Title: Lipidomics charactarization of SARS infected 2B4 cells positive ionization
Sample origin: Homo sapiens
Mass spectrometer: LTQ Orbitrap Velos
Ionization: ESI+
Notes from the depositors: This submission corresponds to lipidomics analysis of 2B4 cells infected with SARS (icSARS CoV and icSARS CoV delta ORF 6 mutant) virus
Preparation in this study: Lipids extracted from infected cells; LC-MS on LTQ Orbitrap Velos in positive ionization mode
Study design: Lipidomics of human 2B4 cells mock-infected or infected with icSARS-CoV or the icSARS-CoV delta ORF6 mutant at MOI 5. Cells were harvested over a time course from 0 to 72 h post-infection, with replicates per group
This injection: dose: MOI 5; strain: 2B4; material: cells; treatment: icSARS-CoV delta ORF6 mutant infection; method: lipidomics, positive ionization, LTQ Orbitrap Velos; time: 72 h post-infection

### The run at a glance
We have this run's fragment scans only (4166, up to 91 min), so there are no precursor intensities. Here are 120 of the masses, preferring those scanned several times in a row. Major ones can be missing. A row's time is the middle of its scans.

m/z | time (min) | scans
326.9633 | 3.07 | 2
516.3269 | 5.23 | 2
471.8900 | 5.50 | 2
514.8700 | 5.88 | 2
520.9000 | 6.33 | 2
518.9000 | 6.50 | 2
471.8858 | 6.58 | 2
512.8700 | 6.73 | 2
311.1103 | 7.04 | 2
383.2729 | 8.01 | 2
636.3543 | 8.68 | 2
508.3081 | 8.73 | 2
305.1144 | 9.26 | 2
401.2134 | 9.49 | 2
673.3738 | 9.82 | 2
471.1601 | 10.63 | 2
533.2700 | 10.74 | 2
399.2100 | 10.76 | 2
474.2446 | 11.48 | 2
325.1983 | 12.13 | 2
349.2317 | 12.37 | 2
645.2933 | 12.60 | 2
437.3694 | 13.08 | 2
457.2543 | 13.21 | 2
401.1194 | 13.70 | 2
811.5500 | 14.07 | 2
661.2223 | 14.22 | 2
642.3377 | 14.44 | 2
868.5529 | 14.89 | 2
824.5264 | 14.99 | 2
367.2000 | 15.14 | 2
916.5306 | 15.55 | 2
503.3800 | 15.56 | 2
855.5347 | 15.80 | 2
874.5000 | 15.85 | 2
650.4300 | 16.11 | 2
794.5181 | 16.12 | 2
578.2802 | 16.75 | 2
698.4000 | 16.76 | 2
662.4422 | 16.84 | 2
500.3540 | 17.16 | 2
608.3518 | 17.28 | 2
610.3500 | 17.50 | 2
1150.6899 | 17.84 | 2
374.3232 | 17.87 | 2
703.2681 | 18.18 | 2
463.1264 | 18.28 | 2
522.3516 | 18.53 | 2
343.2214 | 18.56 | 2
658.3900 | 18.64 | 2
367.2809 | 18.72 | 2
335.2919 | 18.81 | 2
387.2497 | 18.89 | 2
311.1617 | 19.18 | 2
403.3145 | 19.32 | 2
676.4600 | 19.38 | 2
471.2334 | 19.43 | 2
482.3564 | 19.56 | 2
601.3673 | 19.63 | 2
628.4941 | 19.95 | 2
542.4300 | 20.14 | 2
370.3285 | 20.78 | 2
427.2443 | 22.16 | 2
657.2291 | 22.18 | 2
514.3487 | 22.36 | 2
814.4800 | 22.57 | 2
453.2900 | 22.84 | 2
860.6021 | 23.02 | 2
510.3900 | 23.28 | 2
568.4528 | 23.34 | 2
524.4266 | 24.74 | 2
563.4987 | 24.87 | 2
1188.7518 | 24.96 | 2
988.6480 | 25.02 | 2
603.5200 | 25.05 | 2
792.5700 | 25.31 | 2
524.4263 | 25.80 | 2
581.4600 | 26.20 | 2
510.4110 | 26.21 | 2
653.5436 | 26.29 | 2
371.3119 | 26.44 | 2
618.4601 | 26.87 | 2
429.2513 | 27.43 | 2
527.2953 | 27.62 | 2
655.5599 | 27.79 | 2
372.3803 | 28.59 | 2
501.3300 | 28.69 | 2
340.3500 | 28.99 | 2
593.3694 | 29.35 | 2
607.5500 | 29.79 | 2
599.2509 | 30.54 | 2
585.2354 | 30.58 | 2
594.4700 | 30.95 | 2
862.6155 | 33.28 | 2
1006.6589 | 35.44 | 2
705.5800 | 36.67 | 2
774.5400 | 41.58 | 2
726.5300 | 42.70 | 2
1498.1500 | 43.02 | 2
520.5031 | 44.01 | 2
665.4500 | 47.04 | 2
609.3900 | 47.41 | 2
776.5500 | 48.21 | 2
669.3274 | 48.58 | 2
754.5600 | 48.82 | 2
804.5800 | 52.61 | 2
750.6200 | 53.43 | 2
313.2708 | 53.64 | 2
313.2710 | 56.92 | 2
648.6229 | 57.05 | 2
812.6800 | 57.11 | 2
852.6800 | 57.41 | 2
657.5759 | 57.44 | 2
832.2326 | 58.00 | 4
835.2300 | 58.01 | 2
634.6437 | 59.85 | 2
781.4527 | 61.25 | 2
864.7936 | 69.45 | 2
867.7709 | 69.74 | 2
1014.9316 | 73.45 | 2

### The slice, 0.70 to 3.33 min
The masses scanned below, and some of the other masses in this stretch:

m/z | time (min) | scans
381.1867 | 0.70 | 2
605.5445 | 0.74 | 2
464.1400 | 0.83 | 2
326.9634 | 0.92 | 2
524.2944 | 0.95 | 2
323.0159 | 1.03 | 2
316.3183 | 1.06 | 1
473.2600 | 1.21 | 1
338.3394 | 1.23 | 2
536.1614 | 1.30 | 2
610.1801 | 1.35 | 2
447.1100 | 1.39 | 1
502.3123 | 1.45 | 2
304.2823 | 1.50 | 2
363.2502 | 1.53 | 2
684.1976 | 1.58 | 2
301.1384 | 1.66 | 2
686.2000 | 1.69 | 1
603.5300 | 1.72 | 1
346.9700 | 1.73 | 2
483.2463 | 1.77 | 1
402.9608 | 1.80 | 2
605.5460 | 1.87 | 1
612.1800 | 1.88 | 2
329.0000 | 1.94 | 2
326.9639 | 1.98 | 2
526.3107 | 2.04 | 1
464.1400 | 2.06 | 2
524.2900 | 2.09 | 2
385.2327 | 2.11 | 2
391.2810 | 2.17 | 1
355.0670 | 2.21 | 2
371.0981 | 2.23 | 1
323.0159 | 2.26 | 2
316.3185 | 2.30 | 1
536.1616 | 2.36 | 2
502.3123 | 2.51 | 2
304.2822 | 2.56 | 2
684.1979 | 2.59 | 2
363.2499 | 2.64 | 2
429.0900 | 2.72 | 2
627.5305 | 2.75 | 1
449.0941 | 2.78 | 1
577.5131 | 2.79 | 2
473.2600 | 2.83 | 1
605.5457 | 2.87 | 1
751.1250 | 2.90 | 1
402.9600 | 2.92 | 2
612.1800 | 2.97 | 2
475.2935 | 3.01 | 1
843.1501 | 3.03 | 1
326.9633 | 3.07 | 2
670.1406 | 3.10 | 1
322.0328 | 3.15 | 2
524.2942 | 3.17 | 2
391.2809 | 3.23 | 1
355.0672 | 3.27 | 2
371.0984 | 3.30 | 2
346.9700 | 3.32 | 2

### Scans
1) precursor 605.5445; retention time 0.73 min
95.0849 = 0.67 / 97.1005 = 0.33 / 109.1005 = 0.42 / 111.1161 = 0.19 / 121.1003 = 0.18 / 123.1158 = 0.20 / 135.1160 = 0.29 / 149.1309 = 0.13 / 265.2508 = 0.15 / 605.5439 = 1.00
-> The ion is C39H73O4+. Class: Glycerolipids.
Peak assignments:
  m/z 95.0849 C7H11+
  m/z 97.1005 C7H13+
  m/z 109.1005 C8H13+
  m/z 111.1161 C8H15+
  m/z 121.1003 C9H13+
  m/z 123.1158 C9H15+
  m/z 135.1160 C10H15+
  m/z 149.1309 C11H17+
  m/z 265.2508 C18H33O+
  m/z 605.5439 C39H73O4+ precursor

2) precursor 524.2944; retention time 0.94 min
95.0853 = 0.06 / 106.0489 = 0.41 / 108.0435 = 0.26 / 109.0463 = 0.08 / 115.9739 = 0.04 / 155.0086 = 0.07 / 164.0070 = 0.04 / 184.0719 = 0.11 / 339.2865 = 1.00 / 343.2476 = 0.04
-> [M+H]+ of LPS 18:1, C24H46NO9P.
Peak assignments:
  m/z 95.0853 C7H11+
  m/z 106.0489 C3H8NO3+
  m/z 108.0435 C6H6NO+
  m/z 155.0086 C3H8O5P+
  m/z 184.0719 C5H15NO4P+
  m/z 339.2865 C21H39O3+ (loss of C3H8NO6P)

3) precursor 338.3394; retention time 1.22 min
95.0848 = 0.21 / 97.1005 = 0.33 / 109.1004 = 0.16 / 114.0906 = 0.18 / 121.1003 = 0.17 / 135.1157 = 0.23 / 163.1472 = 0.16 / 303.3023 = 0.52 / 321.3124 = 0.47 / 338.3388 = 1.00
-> Ion C22H44NO+, likely [M+H]+ of C22H43NO; structure open.
Peak assignments:
  m/z 95.0848 C7H11+
  m/z 97.1005 C7H13+
  m/z 109.1004 C8H13+
  m/z 114.0906 C6H12NO+
  m/z 121.1003 C9H13+
  m/z 135.1157 C10H15+
  m/z 163.1472 C12H19+
  m/z 303.3023 C22H39+ (loss of H2O + NH3)
  m/z 321.3124 C22H41O+ (loss of NH3)
  m/z 338.3388 C22H44NO+ precursor

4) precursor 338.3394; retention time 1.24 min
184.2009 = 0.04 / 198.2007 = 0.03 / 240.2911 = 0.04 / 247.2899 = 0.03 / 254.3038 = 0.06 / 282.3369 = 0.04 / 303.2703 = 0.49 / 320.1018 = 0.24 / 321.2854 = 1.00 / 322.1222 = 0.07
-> The ion is C22H44NO+. This scan alone may not settle the call. Much of the strong signal is not assigned to this ion.

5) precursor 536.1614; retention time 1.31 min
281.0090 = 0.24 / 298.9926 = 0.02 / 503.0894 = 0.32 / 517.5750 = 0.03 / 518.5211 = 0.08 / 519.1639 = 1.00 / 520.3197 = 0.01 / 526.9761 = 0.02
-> Likely siloxane background ion. This scan alone may not settle the call.

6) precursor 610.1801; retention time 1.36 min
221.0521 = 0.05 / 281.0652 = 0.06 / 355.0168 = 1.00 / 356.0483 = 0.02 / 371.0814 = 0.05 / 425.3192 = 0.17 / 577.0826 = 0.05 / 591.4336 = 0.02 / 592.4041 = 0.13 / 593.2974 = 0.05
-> Likely siloxane background ion. This scan alone may not settle the call.

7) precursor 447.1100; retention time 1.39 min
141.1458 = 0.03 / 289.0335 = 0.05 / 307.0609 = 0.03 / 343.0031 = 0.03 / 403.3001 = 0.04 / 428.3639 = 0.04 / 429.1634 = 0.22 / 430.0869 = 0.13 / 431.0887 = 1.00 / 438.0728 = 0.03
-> Candidate ion formulas, none certain: C23H19N4O4S+, score 0.26. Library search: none.

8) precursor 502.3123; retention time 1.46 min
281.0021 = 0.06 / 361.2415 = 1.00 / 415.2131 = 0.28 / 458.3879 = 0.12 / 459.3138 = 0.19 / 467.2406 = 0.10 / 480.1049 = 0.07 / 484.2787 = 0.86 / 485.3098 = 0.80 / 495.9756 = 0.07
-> Ion formula probably C29H44NO6+. This scan alone may not settle the call.
Peak assignments:
  m/z 484.2787 C29H40O6+•
  m/z 485.3098 C29H43NO5+•

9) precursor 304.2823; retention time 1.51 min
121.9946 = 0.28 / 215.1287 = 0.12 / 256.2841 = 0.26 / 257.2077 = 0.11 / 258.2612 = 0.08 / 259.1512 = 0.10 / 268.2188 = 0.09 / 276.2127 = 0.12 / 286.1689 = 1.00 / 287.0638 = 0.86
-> The ion is C17H38NO3+. This scan alone may not settle the call. Much of the strong signal is not assigned to this ion.

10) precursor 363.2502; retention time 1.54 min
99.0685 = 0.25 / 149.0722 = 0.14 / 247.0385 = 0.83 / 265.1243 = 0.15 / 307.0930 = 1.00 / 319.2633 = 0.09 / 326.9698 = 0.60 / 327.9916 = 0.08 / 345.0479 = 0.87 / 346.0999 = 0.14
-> Ion formula probably C22H35O4+. This scan alone may not settle the call. Much of the strong signal is not assigned to this ion.

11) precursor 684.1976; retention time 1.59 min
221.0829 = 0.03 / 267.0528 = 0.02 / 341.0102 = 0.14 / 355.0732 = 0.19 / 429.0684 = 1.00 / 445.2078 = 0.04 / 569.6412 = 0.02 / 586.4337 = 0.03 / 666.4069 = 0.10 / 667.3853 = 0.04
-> Likely siloxane background ion. This scan alone may not settle the call.

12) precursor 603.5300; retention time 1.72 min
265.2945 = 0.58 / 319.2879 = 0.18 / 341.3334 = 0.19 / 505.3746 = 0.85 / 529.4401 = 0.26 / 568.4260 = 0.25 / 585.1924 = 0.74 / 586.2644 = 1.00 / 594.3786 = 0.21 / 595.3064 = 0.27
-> Ion formula probably C39H71O4+. Much of the strong signal is not assigned to this ion.

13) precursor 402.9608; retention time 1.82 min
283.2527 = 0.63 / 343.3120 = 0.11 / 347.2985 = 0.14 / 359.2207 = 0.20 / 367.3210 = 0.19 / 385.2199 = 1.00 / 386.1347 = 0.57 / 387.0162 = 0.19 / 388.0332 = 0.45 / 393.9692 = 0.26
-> Likely inorganic or metal-containing ion. This scan alone may not settle the call.

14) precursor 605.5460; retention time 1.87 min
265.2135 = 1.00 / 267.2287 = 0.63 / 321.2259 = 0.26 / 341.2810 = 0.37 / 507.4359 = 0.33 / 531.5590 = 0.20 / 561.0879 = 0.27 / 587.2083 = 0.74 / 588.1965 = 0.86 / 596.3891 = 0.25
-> The ion is C39H73O4+. This scan alone may not settle the call.

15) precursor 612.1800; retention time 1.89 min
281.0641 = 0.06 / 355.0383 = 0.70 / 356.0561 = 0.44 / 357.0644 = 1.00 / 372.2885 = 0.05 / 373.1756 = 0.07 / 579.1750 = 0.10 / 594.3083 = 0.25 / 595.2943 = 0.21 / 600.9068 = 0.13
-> Likely siloxane background ion. This scan alone may not settle the call.

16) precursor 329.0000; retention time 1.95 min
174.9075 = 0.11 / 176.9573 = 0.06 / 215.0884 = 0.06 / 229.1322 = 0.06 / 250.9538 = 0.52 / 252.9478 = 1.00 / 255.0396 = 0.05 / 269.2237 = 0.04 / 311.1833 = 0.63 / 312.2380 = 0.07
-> Likely inorganic or metal-containing ion.

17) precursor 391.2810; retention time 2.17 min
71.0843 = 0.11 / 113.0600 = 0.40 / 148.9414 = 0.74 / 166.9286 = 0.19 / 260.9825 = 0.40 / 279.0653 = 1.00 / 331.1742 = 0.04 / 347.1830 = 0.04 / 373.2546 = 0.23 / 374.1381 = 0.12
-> Ion formula probably C24H39O4+. Much of the strong signal is not assigned to this ion.

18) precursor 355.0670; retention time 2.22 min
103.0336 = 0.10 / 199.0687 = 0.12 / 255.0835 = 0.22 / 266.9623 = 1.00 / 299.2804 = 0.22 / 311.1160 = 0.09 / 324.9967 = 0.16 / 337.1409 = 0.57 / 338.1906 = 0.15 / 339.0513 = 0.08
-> Likely siloxane background ion. This scan alone may not settle the call.

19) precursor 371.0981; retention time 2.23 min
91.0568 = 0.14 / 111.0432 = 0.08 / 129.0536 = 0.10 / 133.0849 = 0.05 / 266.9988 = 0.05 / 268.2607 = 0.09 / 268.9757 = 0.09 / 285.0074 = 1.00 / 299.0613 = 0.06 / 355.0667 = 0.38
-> Small ions: 129.0536 C6H9O3+, 111.0432 C6H7O2+. No confident formula. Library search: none.

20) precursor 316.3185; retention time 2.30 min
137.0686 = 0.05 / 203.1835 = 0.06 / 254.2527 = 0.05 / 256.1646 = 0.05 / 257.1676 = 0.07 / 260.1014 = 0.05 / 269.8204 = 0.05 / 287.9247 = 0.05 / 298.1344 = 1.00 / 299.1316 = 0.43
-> Ion formula probably C19H42NO2+. Much of the strong signal is not assigned to this ion.

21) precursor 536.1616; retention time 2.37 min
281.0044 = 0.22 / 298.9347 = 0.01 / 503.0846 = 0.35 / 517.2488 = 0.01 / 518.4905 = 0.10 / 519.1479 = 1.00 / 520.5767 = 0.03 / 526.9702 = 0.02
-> Likely siloxane background ion. This scan alone may not settle the call.

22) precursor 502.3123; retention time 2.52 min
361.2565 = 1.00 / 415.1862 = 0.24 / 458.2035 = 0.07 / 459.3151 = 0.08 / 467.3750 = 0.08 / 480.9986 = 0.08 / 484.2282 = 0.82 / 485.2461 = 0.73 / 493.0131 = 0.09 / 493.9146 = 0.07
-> Ion formula probably C29H44NO6+. This scan alone may not settle the call. Much of the strong signal is not assigned to this ion.

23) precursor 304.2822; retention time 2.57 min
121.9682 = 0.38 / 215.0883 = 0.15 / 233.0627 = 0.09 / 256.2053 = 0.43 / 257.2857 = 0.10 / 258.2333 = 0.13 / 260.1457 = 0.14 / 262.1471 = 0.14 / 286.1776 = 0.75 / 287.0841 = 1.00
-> The ion is C17H38NO3+. This scan alone may not settle the call. Much of the strong signal is not assigned to this ion.

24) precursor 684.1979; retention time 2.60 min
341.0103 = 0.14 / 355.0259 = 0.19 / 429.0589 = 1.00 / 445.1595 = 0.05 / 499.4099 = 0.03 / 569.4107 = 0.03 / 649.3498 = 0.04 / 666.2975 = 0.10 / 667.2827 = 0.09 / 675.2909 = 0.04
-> Likely siloxane background ion. This scan alone may not settle the call.

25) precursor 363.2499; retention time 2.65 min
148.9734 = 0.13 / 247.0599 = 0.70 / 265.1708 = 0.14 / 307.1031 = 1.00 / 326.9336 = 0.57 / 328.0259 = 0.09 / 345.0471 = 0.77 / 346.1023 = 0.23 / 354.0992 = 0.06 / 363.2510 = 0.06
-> Ion formula probably C22H35O4+. This scan alone may not settle the call. Much of the strong signal is not assigned to this ion.

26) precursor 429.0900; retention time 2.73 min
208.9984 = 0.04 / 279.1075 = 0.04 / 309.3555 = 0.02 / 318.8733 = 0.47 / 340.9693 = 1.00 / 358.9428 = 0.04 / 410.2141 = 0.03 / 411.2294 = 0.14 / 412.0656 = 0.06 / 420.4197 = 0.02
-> Likely inorganic or metal-containing ion. This scan alone may not settle the call.

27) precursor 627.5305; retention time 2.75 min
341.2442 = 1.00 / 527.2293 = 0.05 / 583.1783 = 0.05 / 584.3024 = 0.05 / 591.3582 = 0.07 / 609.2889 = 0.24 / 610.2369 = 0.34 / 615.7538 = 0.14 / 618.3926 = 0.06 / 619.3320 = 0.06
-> Ion formula probably C41H71O4+. This scan alone may not settle the call.
Peak assignments:
  m/z 341.2442 C23H33O2+

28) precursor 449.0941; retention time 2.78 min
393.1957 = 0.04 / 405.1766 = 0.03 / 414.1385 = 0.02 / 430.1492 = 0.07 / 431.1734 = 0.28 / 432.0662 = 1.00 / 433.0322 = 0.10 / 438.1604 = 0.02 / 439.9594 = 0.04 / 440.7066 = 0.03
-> Candidate ion formulas, none certain: C15H21N4O10S+, score 0.08. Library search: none.

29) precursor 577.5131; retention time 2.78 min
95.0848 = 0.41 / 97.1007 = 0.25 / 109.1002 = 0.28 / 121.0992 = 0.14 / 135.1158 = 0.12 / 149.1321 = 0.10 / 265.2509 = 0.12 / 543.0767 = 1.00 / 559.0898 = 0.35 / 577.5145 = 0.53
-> Ion formula probably C37H69O4+. This spectrum alone may not be enough to confirm it.

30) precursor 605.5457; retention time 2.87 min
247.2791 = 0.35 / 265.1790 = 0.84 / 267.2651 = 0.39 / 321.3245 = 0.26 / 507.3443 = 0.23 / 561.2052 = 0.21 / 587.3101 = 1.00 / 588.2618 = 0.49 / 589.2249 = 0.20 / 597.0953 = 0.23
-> Ion formula probably C39H73O4+.

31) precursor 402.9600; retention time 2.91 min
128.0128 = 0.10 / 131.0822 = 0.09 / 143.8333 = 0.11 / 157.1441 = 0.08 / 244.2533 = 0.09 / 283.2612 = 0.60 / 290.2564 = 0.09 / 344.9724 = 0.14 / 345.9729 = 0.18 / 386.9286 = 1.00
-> Likely inorganic or metal-containing ion.

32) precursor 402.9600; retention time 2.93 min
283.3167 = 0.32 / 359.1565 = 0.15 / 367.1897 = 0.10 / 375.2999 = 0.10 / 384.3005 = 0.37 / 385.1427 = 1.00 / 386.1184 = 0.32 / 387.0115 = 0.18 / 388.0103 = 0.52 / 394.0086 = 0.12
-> Likely inorganic or metal-containing ion. This scan alone may not settle the call.

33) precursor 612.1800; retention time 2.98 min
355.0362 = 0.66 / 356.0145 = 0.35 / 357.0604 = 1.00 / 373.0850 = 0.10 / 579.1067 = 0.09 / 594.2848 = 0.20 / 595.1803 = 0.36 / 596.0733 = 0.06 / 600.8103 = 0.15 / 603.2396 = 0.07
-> Likely siloxane background ion. This scan alone may not settle the call.

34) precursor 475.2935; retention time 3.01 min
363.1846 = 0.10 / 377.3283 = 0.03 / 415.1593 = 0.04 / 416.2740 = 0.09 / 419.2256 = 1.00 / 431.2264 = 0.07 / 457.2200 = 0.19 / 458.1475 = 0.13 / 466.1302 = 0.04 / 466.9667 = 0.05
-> Ion formula probably C28H44O4P+. This scan alone may not settle the call. Much of the strong signal is not assigned to this ion.

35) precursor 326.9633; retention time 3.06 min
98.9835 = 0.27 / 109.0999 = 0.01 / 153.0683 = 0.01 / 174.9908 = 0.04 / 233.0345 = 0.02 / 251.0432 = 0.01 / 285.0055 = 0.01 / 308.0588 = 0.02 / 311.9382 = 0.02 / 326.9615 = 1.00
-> Candidate ion formulas, none certain: C8H9O10P2+, score 0.08. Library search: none.

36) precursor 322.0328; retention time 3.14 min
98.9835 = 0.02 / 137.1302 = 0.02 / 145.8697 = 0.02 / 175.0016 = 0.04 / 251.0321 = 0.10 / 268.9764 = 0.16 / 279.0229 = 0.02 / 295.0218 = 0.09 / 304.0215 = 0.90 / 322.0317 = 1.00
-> Neutral losses: HCN to 295.0218. Candidate ion formulas, none certain: C12H13NNaO6S+, score 0.75. Top candidate: [M+Na]+ of C12H13NO6S. If C12H13NNaO6S+: assigned ions: 304.0215 C12H11NNaO5S+, 295.0218 C11H12NaO6S+, 251.0321 C10H12NaO4S+. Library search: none.

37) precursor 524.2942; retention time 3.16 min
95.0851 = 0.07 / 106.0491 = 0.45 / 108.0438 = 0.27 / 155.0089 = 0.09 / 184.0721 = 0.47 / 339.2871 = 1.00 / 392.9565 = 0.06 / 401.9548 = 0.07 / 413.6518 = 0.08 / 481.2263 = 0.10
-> [M+H]+ of LPS 18:1, C24H46NO9P.
Peak assignments:
  m/z 95.0851 C7H11+
  m/z 106.0491 C3H8NO3+
  m/z 108.0438 C6H6NO+
  m/z 155.0089 C3H8O5P+
  m/z 184.0721 C5H15NO4P+
  m/z 339.2871 C21H39O3+ (loss of C3H8NO6P)

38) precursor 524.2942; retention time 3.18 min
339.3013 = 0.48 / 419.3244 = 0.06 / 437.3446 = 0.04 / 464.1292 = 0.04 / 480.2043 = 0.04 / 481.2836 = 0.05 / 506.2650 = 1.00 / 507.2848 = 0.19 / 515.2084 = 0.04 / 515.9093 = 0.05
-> The ion is C24H47NO9P+. This scan alone may not settle the call.

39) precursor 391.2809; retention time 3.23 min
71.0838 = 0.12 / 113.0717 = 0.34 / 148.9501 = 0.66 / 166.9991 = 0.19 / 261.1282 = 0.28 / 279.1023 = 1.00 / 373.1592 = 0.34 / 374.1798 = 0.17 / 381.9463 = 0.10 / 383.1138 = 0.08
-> Ion formula probably C24H39O4+. Much of the strong signal is not assigned to this ion.

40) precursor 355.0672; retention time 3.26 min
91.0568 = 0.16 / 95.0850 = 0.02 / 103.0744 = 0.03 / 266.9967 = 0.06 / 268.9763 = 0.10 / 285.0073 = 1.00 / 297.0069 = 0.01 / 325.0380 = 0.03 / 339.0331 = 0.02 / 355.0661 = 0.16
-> Likely siloxane background ion.

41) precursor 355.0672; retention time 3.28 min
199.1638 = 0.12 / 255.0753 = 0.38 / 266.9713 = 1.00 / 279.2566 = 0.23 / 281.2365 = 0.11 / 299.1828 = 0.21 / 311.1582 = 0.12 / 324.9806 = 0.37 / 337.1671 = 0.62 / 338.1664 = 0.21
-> Likely siloxane background ion. This scan alone may not settle the call.

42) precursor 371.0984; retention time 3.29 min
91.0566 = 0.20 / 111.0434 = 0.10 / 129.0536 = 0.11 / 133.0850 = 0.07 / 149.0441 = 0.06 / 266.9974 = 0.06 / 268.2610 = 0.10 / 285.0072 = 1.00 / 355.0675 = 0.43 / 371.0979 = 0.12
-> Small ions: 133.0850 C6H13O3+, 129.0536 C6H9O3+, 111.0434 C6H7O2+. No confident formula. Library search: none.

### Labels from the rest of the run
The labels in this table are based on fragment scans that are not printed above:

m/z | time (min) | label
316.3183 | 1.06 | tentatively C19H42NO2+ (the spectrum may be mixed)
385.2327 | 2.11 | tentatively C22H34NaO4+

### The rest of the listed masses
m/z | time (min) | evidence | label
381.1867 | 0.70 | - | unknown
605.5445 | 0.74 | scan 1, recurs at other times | C39H73O4+ (perhaps background, or a peak's tail)
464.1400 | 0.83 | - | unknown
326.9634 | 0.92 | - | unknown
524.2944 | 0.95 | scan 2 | LPS 18:1, C24H46NO9P [M+H]+
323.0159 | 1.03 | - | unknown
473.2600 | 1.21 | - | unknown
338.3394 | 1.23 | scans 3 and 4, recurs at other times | probably C22H43NO [M+H]+ (perhaps background, or a peak's tail)
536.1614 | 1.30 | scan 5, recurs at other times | probably a siloxane background ion (perhaps background, or a peak's tail)
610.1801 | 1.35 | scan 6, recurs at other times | probably a siloxane background ion (perhaps background, or a peak's tail)
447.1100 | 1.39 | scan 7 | unknown
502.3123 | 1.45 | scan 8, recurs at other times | tentatively C29H44NO6+ (perhaps background, or a peak's tail)
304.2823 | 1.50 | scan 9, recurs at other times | probably C17H38NO3+ (the spectrum may be mixed) (perhaps background, or a peak's tail)
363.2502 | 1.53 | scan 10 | tentatively C22H35O4+ (the spectrum may be mixed)
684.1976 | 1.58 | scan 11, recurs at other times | probably a siloxane background ion (perhaps background, or a peak's tail)
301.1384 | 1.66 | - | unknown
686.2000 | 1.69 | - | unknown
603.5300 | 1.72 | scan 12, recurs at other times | tentatively C39H71O4+ (the spectrum may be mixed) (perhaps background, or a peak's tail)
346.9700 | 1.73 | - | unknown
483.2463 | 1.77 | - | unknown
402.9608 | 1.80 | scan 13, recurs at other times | probably an inorganic or metal-containing ion (perhaps background, or a peak's tail)
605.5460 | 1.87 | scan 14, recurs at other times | probably C39H73O4+ (perhaps background, or a peak's tail)
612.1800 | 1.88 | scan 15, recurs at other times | probably a siloxane background ion (perhaps background, or a peak's tail)
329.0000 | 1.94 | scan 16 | probably an inorganic or metal-containing ion
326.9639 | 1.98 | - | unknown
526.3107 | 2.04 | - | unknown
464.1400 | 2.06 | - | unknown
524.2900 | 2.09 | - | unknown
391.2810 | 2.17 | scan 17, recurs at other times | tentatively C24H39O4+ (the spectrum may be mixed) (perhaps background, or a peak's tail)
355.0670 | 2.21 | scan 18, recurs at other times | probably a siloxane background ion (perhaps background, or a peak's tail)
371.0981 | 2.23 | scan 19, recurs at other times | unknown (perhaps background, or a peak's tail)
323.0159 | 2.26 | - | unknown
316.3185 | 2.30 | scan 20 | tentatively C19H42NO2+ (the spectrum may be mixed)
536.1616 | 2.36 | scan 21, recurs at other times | probably a siloxane background ion (perhaps background, or a peak's tail)
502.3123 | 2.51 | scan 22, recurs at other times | tentatively C29H44NO6+ (the spectrum may be mixed) (perhaps background, or a peak's tail)
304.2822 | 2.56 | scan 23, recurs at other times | probably C17H38NO3+ (the spectrum may be mixed) (perhaps background, or a peak's tail)
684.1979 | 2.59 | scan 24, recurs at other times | probably a siloxane background ion (perhaps background, or a peak's tail)
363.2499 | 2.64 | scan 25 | tentatively C22H35O4+ (the spectrum may be mixed)
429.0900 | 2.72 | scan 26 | probably an inorganic or metal-containing ion
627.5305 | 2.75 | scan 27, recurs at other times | tentatively C41H71O4+ (perhaps background, or a peak's tail)
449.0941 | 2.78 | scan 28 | unknown
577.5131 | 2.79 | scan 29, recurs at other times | tentatively C37H69O4+ (perhaps background, or a peak's tail)
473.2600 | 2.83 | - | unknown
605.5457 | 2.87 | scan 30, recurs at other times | tentatively C39H73O4+ (perhaps background, or a peak's tail)
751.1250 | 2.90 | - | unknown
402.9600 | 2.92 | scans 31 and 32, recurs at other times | probably an inorganic or metal-containing ion (perhaps background, or a peak's tail)
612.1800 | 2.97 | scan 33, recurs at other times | probably a siloxane background ion (perhaps background, or a peak's tail)
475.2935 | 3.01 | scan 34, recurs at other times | tentatively C28H44O4P+ (the spectrum may be mixed) (perhaps background, or a peak's tail)
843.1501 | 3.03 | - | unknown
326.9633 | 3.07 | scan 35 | unknown
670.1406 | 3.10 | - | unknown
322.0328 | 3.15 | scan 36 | unknown
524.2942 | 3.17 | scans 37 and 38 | LPS 18:1, C24H46NO9P [M+H]+
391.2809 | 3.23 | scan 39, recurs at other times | tentatively C24H39O4+ (the spectrum may be mixed) (perhaps background, or a peak's tail)
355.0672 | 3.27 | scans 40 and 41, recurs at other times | probably a siloxane background ion (perhaps background, or a peak's tail)
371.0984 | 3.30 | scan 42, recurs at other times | unknown (perhaps background, or a peak's tail)
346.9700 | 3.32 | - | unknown